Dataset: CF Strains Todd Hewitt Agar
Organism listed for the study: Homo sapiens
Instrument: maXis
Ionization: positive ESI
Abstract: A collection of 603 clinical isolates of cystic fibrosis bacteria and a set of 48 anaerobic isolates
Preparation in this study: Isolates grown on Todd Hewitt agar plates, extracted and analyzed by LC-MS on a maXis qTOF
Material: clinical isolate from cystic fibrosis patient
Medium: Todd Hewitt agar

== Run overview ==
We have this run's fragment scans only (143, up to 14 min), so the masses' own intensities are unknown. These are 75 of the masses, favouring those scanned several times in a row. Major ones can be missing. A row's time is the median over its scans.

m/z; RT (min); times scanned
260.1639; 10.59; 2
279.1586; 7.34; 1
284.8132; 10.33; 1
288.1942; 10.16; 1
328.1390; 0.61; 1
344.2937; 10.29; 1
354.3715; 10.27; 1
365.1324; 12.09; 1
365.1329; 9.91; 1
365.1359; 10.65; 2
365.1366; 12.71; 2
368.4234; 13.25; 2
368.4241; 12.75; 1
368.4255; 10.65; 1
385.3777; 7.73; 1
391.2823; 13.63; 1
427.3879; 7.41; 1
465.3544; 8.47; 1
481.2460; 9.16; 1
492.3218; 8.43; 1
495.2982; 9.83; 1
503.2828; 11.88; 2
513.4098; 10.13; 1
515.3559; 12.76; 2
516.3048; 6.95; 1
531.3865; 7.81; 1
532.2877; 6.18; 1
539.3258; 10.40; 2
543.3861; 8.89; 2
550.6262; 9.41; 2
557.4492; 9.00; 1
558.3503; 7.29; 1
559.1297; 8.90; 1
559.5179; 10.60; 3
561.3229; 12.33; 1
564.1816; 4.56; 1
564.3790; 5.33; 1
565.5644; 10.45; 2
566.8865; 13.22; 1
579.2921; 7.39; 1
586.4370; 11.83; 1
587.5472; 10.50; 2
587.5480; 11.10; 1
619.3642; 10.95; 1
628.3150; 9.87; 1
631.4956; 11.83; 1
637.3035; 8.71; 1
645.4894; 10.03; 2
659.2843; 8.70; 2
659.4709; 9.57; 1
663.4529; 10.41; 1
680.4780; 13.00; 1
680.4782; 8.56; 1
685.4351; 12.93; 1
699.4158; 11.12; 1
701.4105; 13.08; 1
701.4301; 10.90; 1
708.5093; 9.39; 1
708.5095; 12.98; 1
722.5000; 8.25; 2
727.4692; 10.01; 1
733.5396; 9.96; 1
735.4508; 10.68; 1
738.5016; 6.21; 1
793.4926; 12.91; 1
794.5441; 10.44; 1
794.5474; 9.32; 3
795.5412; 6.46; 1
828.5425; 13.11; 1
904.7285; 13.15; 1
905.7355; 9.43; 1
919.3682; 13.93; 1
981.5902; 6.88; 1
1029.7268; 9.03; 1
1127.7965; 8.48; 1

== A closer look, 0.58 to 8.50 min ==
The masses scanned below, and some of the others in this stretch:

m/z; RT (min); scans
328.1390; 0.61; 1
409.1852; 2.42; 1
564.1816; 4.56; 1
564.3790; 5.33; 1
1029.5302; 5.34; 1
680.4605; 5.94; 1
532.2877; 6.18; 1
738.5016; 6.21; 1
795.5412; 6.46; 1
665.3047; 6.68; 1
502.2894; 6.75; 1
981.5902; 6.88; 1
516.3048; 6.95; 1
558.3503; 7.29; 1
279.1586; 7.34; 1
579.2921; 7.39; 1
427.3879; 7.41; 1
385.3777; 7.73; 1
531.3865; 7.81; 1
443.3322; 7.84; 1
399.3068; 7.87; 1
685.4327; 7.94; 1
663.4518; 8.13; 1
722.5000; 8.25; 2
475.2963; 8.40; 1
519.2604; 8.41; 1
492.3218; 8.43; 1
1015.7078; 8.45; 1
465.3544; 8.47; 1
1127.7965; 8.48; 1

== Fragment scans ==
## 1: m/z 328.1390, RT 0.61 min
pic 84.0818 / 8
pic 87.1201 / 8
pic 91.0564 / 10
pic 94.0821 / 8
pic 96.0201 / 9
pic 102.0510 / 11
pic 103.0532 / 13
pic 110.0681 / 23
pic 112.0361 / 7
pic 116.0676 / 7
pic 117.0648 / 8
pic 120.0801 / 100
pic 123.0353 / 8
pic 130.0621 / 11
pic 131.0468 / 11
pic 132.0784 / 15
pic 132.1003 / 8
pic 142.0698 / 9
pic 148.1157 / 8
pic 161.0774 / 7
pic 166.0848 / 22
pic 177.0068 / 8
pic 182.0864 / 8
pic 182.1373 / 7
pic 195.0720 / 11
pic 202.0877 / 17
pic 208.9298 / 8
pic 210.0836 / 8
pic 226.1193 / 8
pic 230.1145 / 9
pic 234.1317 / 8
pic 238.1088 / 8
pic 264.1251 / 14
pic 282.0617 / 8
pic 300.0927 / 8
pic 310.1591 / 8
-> Best ion formula, uncertain: C15H22NO7+. Confidence 0.57.
Peak formulas, by exact mass:
  m/z 166.0848 C9H12NO2+
  m/z 132.1003 C6H14NO2+
  m/z 120.0801 C8H10N+
  m/z 103.0532 C8H7+
  m/z 84.0818 C5H10N+

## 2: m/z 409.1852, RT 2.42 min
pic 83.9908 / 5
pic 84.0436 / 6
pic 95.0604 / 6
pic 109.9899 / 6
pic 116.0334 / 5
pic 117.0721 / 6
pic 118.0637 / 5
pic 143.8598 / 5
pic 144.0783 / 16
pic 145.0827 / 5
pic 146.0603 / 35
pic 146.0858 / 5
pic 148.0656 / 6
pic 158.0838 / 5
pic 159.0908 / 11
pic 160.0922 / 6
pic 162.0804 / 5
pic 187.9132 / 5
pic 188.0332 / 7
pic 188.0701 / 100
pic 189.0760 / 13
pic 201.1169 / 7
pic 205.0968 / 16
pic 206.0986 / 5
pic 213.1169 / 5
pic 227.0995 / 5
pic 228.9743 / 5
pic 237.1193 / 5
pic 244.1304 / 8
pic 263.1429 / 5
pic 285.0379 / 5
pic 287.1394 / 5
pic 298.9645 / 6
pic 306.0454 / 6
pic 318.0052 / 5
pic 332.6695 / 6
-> Likely formula C22H24N4O4 ([M+H]+, ion C22H25N4O4+). Confidence 0.80.
Peak formulas, by exact mass:
  m/z 287.1394 C16H19N2O3+
  m/z 263.1429 C19H19O+
  m/z 205.0968 C11H13N2O2+
  m/z 188.0701 C11H10NO2+
  m/z 188.0332 C10H6NO3+
  m/z 159.0908 C10H11N2+
  m/z 146.0603 C9H8NO+
  m/z 118.0637 C8H8N+
  m/z 116.0334 C4H6NO3+
  m/z 95.0604 C5H7N2+
  m/z 84.0436 C4H6NO+

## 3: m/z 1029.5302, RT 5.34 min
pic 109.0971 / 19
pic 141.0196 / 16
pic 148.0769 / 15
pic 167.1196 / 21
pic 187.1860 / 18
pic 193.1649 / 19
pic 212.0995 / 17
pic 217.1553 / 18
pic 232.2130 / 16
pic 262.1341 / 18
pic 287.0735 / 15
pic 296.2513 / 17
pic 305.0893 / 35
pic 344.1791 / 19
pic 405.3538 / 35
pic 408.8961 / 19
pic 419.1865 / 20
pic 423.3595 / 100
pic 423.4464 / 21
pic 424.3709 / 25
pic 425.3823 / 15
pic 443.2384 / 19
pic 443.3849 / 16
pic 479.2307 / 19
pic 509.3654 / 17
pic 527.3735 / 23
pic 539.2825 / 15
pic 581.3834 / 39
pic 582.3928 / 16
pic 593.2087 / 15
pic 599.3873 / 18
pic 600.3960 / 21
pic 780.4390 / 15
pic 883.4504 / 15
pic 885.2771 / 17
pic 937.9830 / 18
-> [M+H]+ of C51H80O21; a weak lead is Pisumsaponin I, CC1OC(OC2C(OC3C(OC4CCC5(C)C(CCC6(C)C5CC=C5C7CC(C)(C)CC(OC(=O)CC(=O)O)C7(C)CCC56C)C4(C)CO)OC(C(=O)O)C(O)C3O)OC(CO)C(O)C2O)C(O)C(O)C1O or something close to it. A better scan would help confirm this. Confidence 0.69.
Chance of each structure for C51H80O21 [M+H]+:
  Pisumsaponin I, CC1OC(OC2C(OC3C(OC4CCC5(C)C(CCC6(C)C5CC=C5C7CC(C)(C)CC(OC(=O)CC(=O)O)C7(C)CCC56C)C4(C)CO)OC(C(=O)O)C(O)C3O)OC(CO)C(O)C2O)C(O)C(O)C1O (0.20)
  3-(4'O-Malonyl)Rha(1-2)Gal(1-2)GluA-Soyasaponenol B( NMR), CC1OC(OC2C(OC3C(OC4CCC5(C)C(CCC6(C)C5CC=C5C7CC(C)(C)CC(O)C7(C)CCC56C)C4(C)CO)OC(C(=O)O)C(O)C3O)OC(CO)C(O)C2O)C(O)C(O)C1OC(=O)CC(=O)O (0.16)
  other (0.64)
Peak formulas, by exact mass:
  m/z 599.3873 C36H55O7+
  m/z 593.2087 C25H37O16+
  m/z 509.3654 C26H53O9+
  m/z 479.2307 C18H39O14+
  m/z 443.3849 C30H51O2+
  m/z 423.3595 C30H47O+
  m/z 405.3538 C23H49O5+
  m/z 287.0735 C12H15O8+

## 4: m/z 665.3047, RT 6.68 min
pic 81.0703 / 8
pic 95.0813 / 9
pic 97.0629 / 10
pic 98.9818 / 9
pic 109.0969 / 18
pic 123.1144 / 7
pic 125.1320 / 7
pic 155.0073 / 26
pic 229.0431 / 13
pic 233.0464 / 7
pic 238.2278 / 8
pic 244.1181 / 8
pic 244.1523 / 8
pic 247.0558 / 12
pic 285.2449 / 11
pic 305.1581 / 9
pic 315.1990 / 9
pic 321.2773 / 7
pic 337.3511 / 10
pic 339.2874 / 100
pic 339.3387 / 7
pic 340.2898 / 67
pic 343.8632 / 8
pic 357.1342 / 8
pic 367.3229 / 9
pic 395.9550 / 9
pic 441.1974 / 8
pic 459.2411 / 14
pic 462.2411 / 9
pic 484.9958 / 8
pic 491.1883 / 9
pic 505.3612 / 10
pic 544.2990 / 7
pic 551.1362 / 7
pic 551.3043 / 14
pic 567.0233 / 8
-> Small ions: 125.1320 C9H17+, 81.0703 C6H9+. Formula: undetermined. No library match.

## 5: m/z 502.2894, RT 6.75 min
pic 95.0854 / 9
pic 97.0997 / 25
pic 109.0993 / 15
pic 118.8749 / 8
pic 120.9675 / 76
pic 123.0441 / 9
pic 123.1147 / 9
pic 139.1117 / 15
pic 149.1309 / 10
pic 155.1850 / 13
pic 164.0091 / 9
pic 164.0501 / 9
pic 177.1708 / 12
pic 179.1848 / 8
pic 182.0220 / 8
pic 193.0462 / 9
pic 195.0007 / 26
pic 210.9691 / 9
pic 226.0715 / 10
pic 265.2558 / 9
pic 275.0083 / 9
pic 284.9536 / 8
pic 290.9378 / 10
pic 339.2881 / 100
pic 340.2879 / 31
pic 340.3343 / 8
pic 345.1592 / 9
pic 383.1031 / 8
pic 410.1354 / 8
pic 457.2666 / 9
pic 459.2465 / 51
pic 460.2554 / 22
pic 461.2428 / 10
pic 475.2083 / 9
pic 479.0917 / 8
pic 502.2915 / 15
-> Probably LPE 18:1, C23H46NO7P, as [M+Na]+. Confidence 0.81.
Peak formulas, by exact mass:
  m/z 502.2915 C23H46NNaO7P+ precursor
  m/z 459.2465 C21H41NaO7P+ (C2H5N lost)
  m/z 457.2666 C22H43NaO6P+ (CH3NO lost)
  m/z 195.0007 C3H9NaO6P+
  m/z 139.1117 C9H15O+
  m/z 123.0441 C7H7O2+
  m/z 120.9675 C2H2O4P+
  m/z 97.0997 C7H13+
  m/z 95.0854 C7H11+

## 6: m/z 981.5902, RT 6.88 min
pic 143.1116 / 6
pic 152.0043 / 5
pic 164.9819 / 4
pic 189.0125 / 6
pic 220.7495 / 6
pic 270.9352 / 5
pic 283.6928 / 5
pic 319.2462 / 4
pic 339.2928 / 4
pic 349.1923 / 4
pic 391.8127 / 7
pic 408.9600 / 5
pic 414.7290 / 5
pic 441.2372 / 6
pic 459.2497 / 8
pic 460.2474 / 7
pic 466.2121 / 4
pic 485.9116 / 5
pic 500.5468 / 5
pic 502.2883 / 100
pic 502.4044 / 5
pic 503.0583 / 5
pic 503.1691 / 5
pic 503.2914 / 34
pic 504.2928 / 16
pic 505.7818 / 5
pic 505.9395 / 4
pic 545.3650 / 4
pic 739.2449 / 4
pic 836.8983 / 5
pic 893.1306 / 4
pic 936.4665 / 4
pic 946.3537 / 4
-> A weak lead: LPE 18:1, C23H46NO7P, [2M+Na]+. Another ion of the same compound would help confirm this. Confidence 0.56.
Peak formulas, by exact mass:
  m/z 319.2462 C17H35O5+

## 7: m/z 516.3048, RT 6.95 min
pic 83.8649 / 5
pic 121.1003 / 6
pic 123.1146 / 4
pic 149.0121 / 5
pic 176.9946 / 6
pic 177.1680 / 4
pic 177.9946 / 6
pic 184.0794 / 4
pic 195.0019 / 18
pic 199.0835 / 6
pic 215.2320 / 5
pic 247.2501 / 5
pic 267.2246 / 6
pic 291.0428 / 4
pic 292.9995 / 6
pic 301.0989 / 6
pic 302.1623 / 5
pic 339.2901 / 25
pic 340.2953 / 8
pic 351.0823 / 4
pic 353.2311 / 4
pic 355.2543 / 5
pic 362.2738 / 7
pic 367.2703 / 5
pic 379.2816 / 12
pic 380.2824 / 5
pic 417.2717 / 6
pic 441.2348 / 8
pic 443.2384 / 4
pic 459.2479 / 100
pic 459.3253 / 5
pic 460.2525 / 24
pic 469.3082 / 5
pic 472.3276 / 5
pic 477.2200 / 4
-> A weak lead: LPE 19:1, C24H48NO7P, [M+Na]+. Confidence 0.58.
Peak formulas, by exact mass:
  m/z 459.2479 C21H41NaO7P+ (C3H7N lost)
  m/z 441.2348 C21H39NaO6P+ (C3H9NO lost)
  m/z 339.2901 C21H39O3+
  m/z 195.0019 C3H9NaO6P+
  m/z 121.1003 C9H13+

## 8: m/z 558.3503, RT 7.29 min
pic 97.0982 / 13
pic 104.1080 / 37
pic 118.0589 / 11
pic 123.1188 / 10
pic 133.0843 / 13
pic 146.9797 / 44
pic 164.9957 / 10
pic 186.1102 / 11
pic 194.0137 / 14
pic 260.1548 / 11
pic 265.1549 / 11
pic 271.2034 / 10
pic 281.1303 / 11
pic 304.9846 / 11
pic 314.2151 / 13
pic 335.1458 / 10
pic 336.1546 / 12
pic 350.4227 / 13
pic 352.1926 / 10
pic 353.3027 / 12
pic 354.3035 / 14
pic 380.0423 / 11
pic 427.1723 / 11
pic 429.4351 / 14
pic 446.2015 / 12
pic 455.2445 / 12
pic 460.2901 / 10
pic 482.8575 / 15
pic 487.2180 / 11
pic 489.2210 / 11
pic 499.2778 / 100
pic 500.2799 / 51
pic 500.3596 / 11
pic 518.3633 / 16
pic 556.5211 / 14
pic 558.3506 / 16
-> Probably LPC 19:1, C27H54NO7P, as [M+Na]+.

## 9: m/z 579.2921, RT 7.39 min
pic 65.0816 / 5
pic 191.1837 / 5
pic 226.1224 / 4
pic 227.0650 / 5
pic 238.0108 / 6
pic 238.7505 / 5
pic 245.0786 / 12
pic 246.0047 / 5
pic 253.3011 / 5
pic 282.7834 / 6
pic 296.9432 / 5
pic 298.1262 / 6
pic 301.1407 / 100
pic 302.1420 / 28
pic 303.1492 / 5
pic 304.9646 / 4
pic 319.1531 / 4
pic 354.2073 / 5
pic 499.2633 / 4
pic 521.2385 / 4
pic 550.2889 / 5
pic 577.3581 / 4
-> Best ion formula, uncertain: C32H44NaO8+. Confidence 0.64.

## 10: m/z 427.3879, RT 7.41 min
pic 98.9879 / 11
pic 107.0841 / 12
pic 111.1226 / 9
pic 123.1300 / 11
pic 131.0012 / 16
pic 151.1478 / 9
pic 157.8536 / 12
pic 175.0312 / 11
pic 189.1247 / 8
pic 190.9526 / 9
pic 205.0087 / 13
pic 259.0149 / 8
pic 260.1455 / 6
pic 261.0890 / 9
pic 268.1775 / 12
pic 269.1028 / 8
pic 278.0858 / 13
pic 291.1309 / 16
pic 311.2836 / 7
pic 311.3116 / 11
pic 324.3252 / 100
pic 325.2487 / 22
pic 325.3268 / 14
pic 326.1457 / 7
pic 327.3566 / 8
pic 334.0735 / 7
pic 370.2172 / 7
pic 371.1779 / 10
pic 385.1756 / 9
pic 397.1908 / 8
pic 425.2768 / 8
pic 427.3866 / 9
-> Composition C25H51N2O3+; not identified further. A better scan would help confirm this. Much of the strong signal is not assigned to this ion.

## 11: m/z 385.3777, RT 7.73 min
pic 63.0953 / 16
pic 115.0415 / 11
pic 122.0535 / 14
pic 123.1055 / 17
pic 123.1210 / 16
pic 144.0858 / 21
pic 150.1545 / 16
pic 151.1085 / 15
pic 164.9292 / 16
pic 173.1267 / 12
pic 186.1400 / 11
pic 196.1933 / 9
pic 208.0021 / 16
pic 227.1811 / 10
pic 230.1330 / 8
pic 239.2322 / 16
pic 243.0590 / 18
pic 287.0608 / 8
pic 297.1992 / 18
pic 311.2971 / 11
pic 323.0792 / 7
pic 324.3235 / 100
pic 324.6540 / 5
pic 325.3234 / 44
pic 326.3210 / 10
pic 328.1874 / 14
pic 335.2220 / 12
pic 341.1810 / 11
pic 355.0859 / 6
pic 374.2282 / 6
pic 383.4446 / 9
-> Composition C23H49N2O2+; not identified further. A better scan would help confirm this.

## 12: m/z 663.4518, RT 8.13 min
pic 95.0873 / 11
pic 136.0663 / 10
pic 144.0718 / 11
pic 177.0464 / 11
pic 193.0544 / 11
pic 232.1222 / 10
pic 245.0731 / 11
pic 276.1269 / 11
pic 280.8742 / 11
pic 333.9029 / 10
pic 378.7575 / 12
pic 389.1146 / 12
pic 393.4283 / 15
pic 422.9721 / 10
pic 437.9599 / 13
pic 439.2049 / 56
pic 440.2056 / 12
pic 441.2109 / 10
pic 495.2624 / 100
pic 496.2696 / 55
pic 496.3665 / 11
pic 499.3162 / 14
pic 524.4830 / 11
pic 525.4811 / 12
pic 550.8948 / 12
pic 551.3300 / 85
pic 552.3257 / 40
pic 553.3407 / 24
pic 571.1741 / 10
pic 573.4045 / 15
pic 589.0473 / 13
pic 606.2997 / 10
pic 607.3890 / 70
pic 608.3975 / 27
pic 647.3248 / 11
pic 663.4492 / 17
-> [M+H]+ of C42H63O4P; best candidate, uncertain: Tris(2,4-di-tert-butylphenyl)phosphate, CC(C)(C)c1ccc(OP(=O)(Oc2ccc(C(C)(C)C)cc2C(C)(C)C)Oc2ccc(C(C)(C)C)cc2C(C)(C)C)c(C(C)(C)C)c1. Confidence 0.54. Class: Organic phosphoric acids and derivatives.
Chance of each structure for C42H63O4P [M+H]+:
  Tris(2,4-di-tert-butylphenyl)phosphate, CC(C)(C)c1ccc(OP(=O)(Oc2ccc(C(C)(C)C)cc2C(C)(C)C)Oc2ccc(C(C)(C)C)cc2C(C)(C)C)c(C(C)(C)C)c1 (0.54)
  tris(2,6-ditert-butylphenyl) phosphate, CC(C)(C)c1cccc(C(C)(C)C)c1OP(=O)(Oc1c(C(C)(C)C)cccc1C(C)(C)C)Oc1c(C(C)(C)C)cccc1C(C)(C)C (0.07)
  other (0.39)
Peak formulas, by exact mass:
  m/z 663.4492 C42H64O4P+ precursor
  m/z 607.3890 C38H56O4P+ (C4H8 lost)
  m/z 553.3407 C34H50O4P+
  m/z 551.3300 C34H48O4P+
  m/z 495.2624 C30H40O4P+
  m/z 439.2049 C26H32O4P+

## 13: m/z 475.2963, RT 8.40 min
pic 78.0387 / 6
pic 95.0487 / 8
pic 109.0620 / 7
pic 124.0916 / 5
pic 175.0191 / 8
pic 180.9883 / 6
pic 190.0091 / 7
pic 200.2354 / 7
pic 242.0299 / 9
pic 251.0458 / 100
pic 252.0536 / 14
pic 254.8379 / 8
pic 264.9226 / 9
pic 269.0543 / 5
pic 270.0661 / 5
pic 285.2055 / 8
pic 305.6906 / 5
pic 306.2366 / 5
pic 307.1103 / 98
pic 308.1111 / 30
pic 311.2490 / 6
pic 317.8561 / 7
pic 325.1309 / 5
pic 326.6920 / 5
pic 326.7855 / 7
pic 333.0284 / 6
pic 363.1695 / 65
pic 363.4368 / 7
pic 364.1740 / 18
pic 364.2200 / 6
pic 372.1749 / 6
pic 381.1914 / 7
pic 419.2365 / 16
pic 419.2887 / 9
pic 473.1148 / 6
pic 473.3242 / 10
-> [M+H]+ of C28H43O4P; best candidate, uncertain: bis(2,4-ditert-butylphenyl) hydrogen phosphate, CC(C)(C)c1ccc(OP(=O)(O)Oc2ccc(C(C)(C)C)cc2C(C)(C)C)c(C(C)(C)C)c1. Confidence 0.67. Class: Organic phosphoric acids and derivatives.
Chance of each structure for C28H43O4P [M+H]+:
  bis(2,4-ditert-butylphenyl) hydrogen phosphate, CC(C)(C)c1ccc(OP(=O)(O)Oc2ccc(C(C)(C)C)cc2C(C)(C)C)c(C(C)(C)C)c1 (0.67)
  other (0.33)
Peak formulas, by exact mass:
  m/z 419.2365 C24H36O4P+ (C4H8 lost)
  m/z 363.1695 C20H28O4P+
  m/z 307.1103 C16H20O4P+
  m/z 251.0458 C12H12O4P+
  m/z 95.0487 C6H7O+

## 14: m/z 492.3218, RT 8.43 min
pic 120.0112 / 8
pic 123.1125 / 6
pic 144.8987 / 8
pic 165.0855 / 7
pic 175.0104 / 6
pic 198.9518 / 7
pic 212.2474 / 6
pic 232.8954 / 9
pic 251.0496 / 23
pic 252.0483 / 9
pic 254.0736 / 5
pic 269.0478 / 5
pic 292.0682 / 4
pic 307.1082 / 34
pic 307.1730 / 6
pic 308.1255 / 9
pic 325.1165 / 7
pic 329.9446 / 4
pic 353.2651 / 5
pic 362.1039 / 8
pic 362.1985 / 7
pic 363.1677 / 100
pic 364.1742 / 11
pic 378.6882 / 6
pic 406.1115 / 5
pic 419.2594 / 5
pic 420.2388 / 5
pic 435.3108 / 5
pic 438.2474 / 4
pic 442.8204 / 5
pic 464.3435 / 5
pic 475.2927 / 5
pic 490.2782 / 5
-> Comes out with scan 13, and together they fit one molecule, C28H43O4P, as [M+H]+ there and [M+NH4]+ here. Without that clue: Best ion formula, uncertain: C30H42N3O3+. Confidence 0.81.
Peak formulas, by exact mass:
  m/z 475.2927 C30H39N2O3+ (NH3 lost)
  m/z 419.2594 C28H35O3+ (C2H7N3 lost)
  m/z 363.1677 C22H23N2O3+
  m/z 308.1255 C19H18NO3+
  m/z 307.1082 C18H15N2O3+

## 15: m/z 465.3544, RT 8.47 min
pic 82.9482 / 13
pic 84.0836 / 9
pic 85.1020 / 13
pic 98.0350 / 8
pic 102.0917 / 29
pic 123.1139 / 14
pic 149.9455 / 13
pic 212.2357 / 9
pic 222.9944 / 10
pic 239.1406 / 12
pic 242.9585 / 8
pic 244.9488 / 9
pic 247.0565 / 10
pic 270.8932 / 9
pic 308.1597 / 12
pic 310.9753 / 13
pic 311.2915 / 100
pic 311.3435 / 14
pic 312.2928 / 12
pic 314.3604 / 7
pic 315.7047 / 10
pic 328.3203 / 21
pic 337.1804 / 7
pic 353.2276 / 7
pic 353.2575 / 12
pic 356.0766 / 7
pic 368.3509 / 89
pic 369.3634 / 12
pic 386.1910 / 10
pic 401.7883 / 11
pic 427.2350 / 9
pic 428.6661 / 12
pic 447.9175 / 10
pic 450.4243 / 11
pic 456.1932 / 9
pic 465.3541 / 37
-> Small ions: 102.0917 C5H12NO+, 85.1020 C6H13+. Formula: undetermined. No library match.

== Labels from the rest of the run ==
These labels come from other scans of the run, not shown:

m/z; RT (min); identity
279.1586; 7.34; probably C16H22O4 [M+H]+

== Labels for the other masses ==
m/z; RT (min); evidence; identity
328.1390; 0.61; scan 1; tentatively C15H22NO7+
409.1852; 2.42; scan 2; probably C22H24N4O4 [M+H]+
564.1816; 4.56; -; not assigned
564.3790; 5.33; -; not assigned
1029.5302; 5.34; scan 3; tentatively Pisumsaponin I or an isomer, C51H80O21 [M+H]+
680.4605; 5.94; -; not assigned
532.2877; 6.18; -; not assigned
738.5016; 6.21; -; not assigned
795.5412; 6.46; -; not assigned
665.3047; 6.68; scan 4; not assigned
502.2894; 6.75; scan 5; likely LPE 18:1, C23H46NO7P [M+Na]+
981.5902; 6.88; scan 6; tentatively LPE 18:1, C23H46NO7P [2M+Na]+
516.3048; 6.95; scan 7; tentatively LPE 19:1, C24H48NO7P [M+Na]+
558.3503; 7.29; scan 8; likely LPC 19:1, C27H54NO7P [M+Na]+
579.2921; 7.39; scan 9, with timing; probably [2M+Na]+ of the molecule that gives 279.1586 (C16H22O4)
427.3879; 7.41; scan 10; probably C25H51N2O3+ (the spectrum may be mixed)
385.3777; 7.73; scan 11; probably C23H49N2O2+
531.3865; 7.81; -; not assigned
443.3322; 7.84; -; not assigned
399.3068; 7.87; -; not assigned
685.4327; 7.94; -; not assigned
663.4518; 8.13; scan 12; tentatively Tris(2,4-di-tert-butylphenyl)phosphate, C42H63O4P [M+H]+, usually a lab contaminant
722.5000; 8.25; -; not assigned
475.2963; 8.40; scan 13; tentatively bis(2,4-ditert-butylphenyl) hydrogen phosphate, C28H43O4P [M+H]+, usually a lab contaminant
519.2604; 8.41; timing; probably [M+2Na-H]+ of the molecule that gives 475.2963 (C28H43O4P), usually a lab contaminant
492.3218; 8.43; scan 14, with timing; tentatively C30H42N3O3+, though it may just be [M+NH4]+ of the molecule that gives 475.2963 (C28H43O4P), usually a lab contaminant
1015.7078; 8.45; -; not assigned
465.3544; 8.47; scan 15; not assigned
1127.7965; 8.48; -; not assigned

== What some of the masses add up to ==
- At 7.34 min, 2 masses probably come from one molecule, C16H22O4: 279.1586 [M+H]+ and 579.2921 [2M+Na]+.
- At 8.40 min, 2 masses probably come from one molecule, tentatively bis(2,4-ditert-butylphenyl) hydrogen phosphate (C28H43O4P), usually a lab contaminant: 475.2963 [M+H]+ and 519.2604 [M+2Na-H]+.